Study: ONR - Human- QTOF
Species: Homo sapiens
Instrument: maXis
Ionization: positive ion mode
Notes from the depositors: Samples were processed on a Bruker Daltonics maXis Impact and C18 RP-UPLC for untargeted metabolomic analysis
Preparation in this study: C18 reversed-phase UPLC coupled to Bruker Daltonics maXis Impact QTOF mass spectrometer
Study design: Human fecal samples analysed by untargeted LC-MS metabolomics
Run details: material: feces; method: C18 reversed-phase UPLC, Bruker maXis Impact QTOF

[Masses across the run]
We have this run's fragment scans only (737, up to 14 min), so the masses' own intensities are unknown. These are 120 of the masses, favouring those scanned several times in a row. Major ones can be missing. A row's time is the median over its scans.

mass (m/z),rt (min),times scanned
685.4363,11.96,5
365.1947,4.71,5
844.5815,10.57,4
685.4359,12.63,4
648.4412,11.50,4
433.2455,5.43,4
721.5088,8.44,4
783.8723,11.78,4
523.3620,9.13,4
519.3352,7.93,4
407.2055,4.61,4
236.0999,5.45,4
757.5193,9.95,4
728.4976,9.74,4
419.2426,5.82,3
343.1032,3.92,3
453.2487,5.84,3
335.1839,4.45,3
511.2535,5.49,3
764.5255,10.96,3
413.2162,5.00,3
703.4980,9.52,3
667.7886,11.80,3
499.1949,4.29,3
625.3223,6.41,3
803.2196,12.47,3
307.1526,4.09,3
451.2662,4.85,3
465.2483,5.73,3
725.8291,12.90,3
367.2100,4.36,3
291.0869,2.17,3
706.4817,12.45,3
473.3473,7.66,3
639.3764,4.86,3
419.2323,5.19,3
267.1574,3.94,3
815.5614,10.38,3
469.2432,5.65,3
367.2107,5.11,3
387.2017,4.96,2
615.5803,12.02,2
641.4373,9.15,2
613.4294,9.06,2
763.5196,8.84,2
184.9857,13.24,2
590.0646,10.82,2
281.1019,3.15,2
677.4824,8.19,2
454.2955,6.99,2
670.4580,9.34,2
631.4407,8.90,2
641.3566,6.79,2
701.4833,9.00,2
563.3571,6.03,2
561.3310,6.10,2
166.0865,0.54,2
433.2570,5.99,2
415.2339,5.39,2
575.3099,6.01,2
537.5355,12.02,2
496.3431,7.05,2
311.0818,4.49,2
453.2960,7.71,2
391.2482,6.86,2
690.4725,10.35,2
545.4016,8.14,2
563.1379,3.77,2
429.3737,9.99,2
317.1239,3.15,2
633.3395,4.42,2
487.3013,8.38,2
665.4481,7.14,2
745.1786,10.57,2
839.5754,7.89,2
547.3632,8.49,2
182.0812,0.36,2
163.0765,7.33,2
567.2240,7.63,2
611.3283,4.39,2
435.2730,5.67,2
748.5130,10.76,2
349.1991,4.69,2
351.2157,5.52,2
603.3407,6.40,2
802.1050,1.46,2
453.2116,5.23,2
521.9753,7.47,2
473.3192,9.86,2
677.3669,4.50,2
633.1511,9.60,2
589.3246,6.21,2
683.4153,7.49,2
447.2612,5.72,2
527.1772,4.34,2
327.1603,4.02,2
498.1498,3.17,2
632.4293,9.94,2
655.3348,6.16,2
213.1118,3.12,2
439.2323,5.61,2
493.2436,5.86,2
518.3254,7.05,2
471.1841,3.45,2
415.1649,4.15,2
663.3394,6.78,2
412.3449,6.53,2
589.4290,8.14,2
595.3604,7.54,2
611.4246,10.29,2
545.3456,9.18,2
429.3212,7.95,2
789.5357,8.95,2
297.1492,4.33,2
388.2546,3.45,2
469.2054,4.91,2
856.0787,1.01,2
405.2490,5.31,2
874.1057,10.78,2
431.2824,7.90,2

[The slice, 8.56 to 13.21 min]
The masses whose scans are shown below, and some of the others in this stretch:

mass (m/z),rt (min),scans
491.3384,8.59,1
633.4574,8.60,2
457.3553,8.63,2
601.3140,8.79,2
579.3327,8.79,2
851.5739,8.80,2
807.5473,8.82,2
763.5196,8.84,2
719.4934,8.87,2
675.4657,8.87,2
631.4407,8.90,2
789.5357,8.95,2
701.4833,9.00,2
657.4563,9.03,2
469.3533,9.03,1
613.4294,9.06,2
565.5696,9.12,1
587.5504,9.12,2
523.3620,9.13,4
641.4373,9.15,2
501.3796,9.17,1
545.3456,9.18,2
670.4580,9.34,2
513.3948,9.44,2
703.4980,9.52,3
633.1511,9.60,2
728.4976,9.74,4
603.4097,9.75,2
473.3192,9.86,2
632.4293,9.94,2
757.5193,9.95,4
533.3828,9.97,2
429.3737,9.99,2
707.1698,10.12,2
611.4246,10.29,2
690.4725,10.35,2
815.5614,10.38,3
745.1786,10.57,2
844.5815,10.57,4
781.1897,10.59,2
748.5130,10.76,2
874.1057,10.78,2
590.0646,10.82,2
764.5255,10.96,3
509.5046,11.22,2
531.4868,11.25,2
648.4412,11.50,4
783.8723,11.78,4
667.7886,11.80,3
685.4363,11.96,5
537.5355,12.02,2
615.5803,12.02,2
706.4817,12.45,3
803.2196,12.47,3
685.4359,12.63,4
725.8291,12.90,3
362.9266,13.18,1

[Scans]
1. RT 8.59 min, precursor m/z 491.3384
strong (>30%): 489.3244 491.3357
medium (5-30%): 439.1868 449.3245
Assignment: Ion formula probably C27H48NaO6+. A better scan would help confirm this.

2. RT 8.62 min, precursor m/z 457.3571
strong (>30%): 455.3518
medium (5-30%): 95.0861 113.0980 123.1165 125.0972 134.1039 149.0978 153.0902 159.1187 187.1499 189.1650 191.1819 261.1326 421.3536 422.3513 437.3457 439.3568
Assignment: Low-mass fragments fit 125.0972 C8H13O+, 95.0861 C7H11+.

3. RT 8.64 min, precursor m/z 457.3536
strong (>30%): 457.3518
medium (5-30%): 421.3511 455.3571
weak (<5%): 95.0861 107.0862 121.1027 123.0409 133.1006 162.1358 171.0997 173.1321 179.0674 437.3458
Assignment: Ion formula probably C26H49O6+. This ion alone may not settle the call.

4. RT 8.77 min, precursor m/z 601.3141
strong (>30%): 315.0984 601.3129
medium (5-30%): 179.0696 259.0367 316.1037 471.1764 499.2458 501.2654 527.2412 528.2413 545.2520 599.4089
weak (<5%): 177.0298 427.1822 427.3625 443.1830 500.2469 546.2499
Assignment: C28H51NaO10P+; most likely C28H51O10P as [M+Na]+. No structure assigned. A better scan would help confirm this. Confidence 0.76.
Fragment ions: m/z 177.0298 C4H11NaO4P+ | m/z 443.1830 C19H33NaO8P+ | m/z 471.1764 C20H33NaO9P+ | m/z 527.2412 C24H41NaO9P+ loss of C4H10O | m/z 545.2520 C24H43NaO10P+ loss of C4H8 | m/z 601.3129 C28H51NaO10P+ (precursor)

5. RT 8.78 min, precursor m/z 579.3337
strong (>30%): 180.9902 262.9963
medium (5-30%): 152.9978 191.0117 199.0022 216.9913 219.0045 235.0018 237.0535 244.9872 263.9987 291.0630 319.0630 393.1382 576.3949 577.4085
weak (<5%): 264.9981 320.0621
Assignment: Elutes with scan 4, and the two masses fit one molecule, C28H51O10P, as [M+Na]+ there and [M+H]+ here. So this ion is probably C28H52O10P+.
Fragment ions: m/z 180.9902 C4H6O6P+ | m/z 216.9913 C7H6O6P+ | m/z 219.0045 C7H8O6P+ | m/z 291.0630 C11H16O7P+
Chance of each structure for C28H51O10P [M+H]+: CCCCOC(=O)CC(C(=O)OCCCC)P(=O)(OCCCC)C(CC(=O)OCCCC)C(=O)OCCCC (in silico): 0.13 | not listed: 0.87

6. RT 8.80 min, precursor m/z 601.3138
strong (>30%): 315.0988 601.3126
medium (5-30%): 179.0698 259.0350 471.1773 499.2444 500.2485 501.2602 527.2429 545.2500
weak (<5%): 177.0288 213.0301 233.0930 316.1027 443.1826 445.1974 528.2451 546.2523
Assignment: C28H51NaO10P+; most likely C28H51O10P as [M+Na]+. No structure assigned. A better scan would help confirm this. Confidence 0.76.
Fragment ions: m/z 177.0288 C4H11NaO4P+ | m/z 179.0698 C10H11O3+ | m/z 259.0350 C8H13NaO6P+ | m/z 443.1826 C19H33NaO8P+ | m/z 471.1773 C20H33NaO9P+ | m/z 527.2429 C24H41NaO9P+ loss of C4H10O | m/z 545.2500 C24H43NaO10P+ loss of C4H8 | m/z 601.3126 C28H51NaO10P+ (precursor)

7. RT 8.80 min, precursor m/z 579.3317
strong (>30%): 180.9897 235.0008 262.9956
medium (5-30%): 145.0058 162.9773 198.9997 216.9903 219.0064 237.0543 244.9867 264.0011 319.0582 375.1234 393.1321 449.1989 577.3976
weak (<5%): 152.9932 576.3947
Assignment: Appears at about the same time as scan 4, and the two masses fit one molecule, C28H51O10P, as [M+Na]+ there and [M+H]+ here. That would make the ion C28H52O10P+.
Fragment ions: m/z 145.0058 C5H6O3P+ | m/z 180.9897 C4H6O6P+ | m/z 198.9997 C4H8O7P+ | m/z 216.9903 C7H6O6P+ | m/z 235.0008 C7H8O7P+ | m/z 244.9867 C8H6O7P+ | m/z 262.9956 C8H8O8P+ | m/z 393.1321 C16H26O9P+
Chance of each structure for C28H51O10P [M+H]+: CCCCOC(=O)CC(C(=O)OCCCC)P(=O)(OCCCC)C(CC(=O)OCCCC)C(=O)OCCCC (in silico): 0.13 | not listed: 0.87

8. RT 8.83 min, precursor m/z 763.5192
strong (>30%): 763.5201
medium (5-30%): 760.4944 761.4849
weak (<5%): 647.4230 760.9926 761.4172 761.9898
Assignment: Composition C38H76NaO13+; not identified further. This ion alone may not settle the call.

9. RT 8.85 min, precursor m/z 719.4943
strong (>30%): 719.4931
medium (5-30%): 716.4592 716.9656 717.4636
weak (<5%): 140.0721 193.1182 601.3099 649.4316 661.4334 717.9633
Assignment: Ion formula probably C36H72NaO12+. This ion alone may not settle the call.

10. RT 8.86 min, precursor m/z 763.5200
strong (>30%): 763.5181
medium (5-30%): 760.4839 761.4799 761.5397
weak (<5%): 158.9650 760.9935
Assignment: Ion formula probably C38H76NaO13+. This ion alone may not settle the call.

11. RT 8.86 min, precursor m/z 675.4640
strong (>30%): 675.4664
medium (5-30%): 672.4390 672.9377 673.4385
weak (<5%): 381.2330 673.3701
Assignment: Ion formula probably C34H68NaO11+.

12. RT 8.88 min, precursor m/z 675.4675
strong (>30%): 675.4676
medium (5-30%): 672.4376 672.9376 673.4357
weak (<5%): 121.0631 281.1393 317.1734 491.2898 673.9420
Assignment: Ion formula probably C34H68NaO11+.

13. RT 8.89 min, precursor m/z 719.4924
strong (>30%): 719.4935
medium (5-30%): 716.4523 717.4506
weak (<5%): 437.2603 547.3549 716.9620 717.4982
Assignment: Ion formula probably C36H72NaO12+. This ion alone may not settle the call.

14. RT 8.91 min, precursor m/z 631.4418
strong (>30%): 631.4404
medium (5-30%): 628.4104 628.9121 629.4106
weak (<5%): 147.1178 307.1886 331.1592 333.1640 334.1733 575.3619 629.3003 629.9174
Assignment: Ion formula probably C32H64NaO10+.

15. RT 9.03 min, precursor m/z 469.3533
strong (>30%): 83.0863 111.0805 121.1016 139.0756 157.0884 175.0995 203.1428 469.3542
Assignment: Ion formula probably C27H49O6+. A better scan would help confirm this. Confidence 0.85.
Fragment ions: m/z 83.0863 C6H11+ | m/z 111.0805 C7H11O+ | m/z 121.1016 C9H13+ | m/z 139.0756 C8H11O2+ | m/z 203.1428 C14H19O+ | m/z 469.3542 C27H49O6+ (precursor)

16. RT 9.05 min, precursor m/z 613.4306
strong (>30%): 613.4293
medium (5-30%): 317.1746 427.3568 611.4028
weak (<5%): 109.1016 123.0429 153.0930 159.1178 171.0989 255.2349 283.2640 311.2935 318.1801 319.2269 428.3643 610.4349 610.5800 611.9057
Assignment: Low-mass fragments fit 159.1178 C12H15+, 109.1016 C8H13+.

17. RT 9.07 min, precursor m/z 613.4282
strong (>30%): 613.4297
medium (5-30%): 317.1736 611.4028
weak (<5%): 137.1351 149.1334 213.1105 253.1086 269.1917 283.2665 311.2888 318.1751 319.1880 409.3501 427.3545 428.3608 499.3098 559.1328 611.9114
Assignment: Low-mass fragments fit 149.1334 C11H17+.

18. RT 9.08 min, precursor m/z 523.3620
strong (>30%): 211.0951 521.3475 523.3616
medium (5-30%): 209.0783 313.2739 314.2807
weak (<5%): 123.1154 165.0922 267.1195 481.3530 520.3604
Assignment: Ion formula probably C28H52NaO7+.
Fragment ions: m/z 165.0922 C10H13O2+ | m/z 209.0783 C9H14NaO4+ | m/z 211.0951 C9H16NaO4+ | m/z 313.2739 C19H37O3+ | m/z 523.3616 C28H52NaO7+ (precursor)

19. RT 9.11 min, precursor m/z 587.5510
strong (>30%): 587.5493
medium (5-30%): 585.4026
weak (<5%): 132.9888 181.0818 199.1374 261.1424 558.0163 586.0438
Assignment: Composition C36H72N2NaO2+; not identified further. This ion alone may not settle the call.

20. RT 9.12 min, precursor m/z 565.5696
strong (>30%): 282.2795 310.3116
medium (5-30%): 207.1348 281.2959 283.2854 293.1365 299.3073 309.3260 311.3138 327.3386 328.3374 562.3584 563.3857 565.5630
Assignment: [M+H]+ of C36H72N2O2; probably N-[2-(hexadecanoylamino)ethyl]octadecanamide, CCCCCCCCCCCCCCCCCC(=O)NCCNC(=O)CCCCCCCCCCCCCCC or a near isomer. Confidence 0.72.
Fragment ions: m/z 281.2959 C18H37N2+ | m/z 282.2795 C18H36NO+ | m/z 299.3073 C18H39N2O+ | m/z 309.3260 C20H41N2+ | m/z 310.3116 C20H40NO+ | m/z 327.3386 C20H43N2O+ | m/z 565.5630 C36H73N2O2+ (precursor)

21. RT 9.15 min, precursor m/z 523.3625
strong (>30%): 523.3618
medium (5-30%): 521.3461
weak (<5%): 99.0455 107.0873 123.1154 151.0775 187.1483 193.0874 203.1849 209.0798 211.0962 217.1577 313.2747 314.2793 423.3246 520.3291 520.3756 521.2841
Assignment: Ion formula probably C28H52NaO7+.

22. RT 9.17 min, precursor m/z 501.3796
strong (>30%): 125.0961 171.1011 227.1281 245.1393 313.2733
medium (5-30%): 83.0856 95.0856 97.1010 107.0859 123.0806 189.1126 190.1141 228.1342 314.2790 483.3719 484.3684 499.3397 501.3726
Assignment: Ion formula probably C28H53O7+.
Fragment ions: m/z 83.0856 C6H11+ | m/z 95.0856 C7H11+ | m/z 97.1010 C7H13+ | m/z 107.0859 C8H11+ | m/z 123.0806 C8H11O+ | m/z 125.0961 C8H13O+ | m/z 171.1011 C9H15O3+ | m/z 189.1126 C9H17O4+ | m/z 227.1281 C12H19O4+ | m/z 245.1393 C12H21O5+ | m/z 313.2733 C19H37O3+ | m/z 483.3719 C28H51O6+ loss of H2O

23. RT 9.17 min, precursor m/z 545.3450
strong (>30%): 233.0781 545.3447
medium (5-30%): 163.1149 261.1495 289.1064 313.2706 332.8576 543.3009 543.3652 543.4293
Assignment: Ion formula probably C30H50NaO7+.

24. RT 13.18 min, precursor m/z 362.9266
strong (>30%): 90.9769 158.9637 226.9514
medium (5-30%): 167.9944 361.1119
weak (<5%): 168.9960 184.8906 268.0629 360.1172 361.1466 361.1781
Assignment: Likely salt cluster ion. Confidence 0.80.

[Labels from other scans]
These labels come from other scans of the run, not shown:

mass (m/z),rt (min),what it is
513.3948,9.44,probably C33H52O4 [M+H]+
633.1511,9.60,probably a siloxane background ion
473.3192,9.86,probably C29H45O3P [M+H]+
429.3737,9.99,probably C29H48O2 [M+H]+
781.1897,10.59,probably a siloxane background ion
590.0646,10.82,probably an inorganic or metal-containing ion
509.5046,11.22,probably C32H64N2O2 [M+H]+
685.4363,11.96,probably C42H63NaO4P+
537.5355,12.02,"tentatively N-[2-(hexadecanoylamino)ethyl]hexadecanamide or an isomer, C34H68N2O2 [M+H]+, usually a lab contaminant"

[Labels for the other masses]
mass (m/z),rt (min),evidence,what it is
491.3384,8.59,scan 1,tentatively C27H48NaO6+
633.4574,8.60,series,"probably an ethoxylated polymer, one of a series with steps of C2H4O"
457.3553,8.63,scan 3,tentatively C26H49O6+
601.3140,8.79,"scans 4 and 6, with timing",probably [M+Na]+ of the molecule that gives 579.3327 (C28H51O10P)
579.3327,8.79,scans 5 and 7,probably C28H51O10P [M+H]+
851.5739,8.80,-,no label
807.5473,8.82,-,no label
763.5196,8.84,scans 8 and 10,probably C38H76NaO13+
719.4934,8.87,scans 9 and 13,tentatively C36H72NaO12+
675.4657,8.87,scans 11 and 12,tentatively C34H68NaO11+
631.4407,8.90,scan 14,tentatively C32H64NaO10+
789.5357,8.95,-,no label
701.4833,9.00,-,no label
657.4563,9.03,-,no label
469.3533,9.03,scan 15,tentatively C27H49O6+
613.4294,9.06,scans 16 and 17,no label
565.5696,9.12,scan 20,"likely N-[2-(hexadecanoylamino)ethyl]octadecanamide or an isomer, C36H72N2O2 [M+H]+, usually a lab contaminant"
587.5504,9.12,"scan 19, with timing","probably [M+Na]+ of the molecule that gives 565.5696 (likely N-[2-(hexadecanoylamino)ethyl]octadecanamide or an isomer), usually a lab contaminant"
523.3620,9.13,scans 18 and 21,tentatively C28H52NaO7+
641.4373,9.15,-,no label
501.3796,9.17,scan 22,tentatively C28H53O7+
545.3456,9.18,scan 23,tentatively C30H50NaO7+
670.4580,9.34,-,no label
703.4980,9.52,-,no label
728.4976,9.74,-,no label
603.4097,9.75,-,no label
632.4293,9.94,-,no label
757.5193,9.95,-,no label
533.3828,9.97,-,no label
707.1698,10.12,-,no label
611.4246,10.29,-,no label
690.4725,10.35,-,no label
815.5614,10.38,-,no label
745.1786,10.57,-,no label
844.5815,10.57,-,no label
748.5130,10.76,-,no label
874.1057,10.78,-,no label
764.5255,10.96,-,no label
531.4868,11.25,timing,probably [M+Na]+ of the molecule that gives 509.5046 (C32H64N2O2)
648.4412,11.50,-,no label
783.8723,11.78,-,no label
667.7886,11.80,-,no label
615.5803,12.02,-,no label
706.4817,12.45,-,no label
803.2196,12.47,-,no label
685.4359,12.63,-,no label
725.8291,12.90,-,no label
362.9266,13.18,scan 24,probably a salt cluster ion

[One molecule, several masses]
- At 8.79 min, 2 masses probably come from one molecule, C28H51O10P: 579.3327 [M+H]+ and 601.3140 [M+Na]+.
- At 9.12 min, 2 masses probably come from one molecule, likely N-[2-(hexadecanoylamino)ethyl]octadecanamide or an isomer (C36H72N2O2), usually a lab contaminant: 565.5696 [M+H]+ and 587.5504 [M+Na]+.
- At 11.22 min, 2 masses probably come from one molecule, C32H64N2O2: 509.5046 [M+H]+ and 531.4868 [M+Na]+.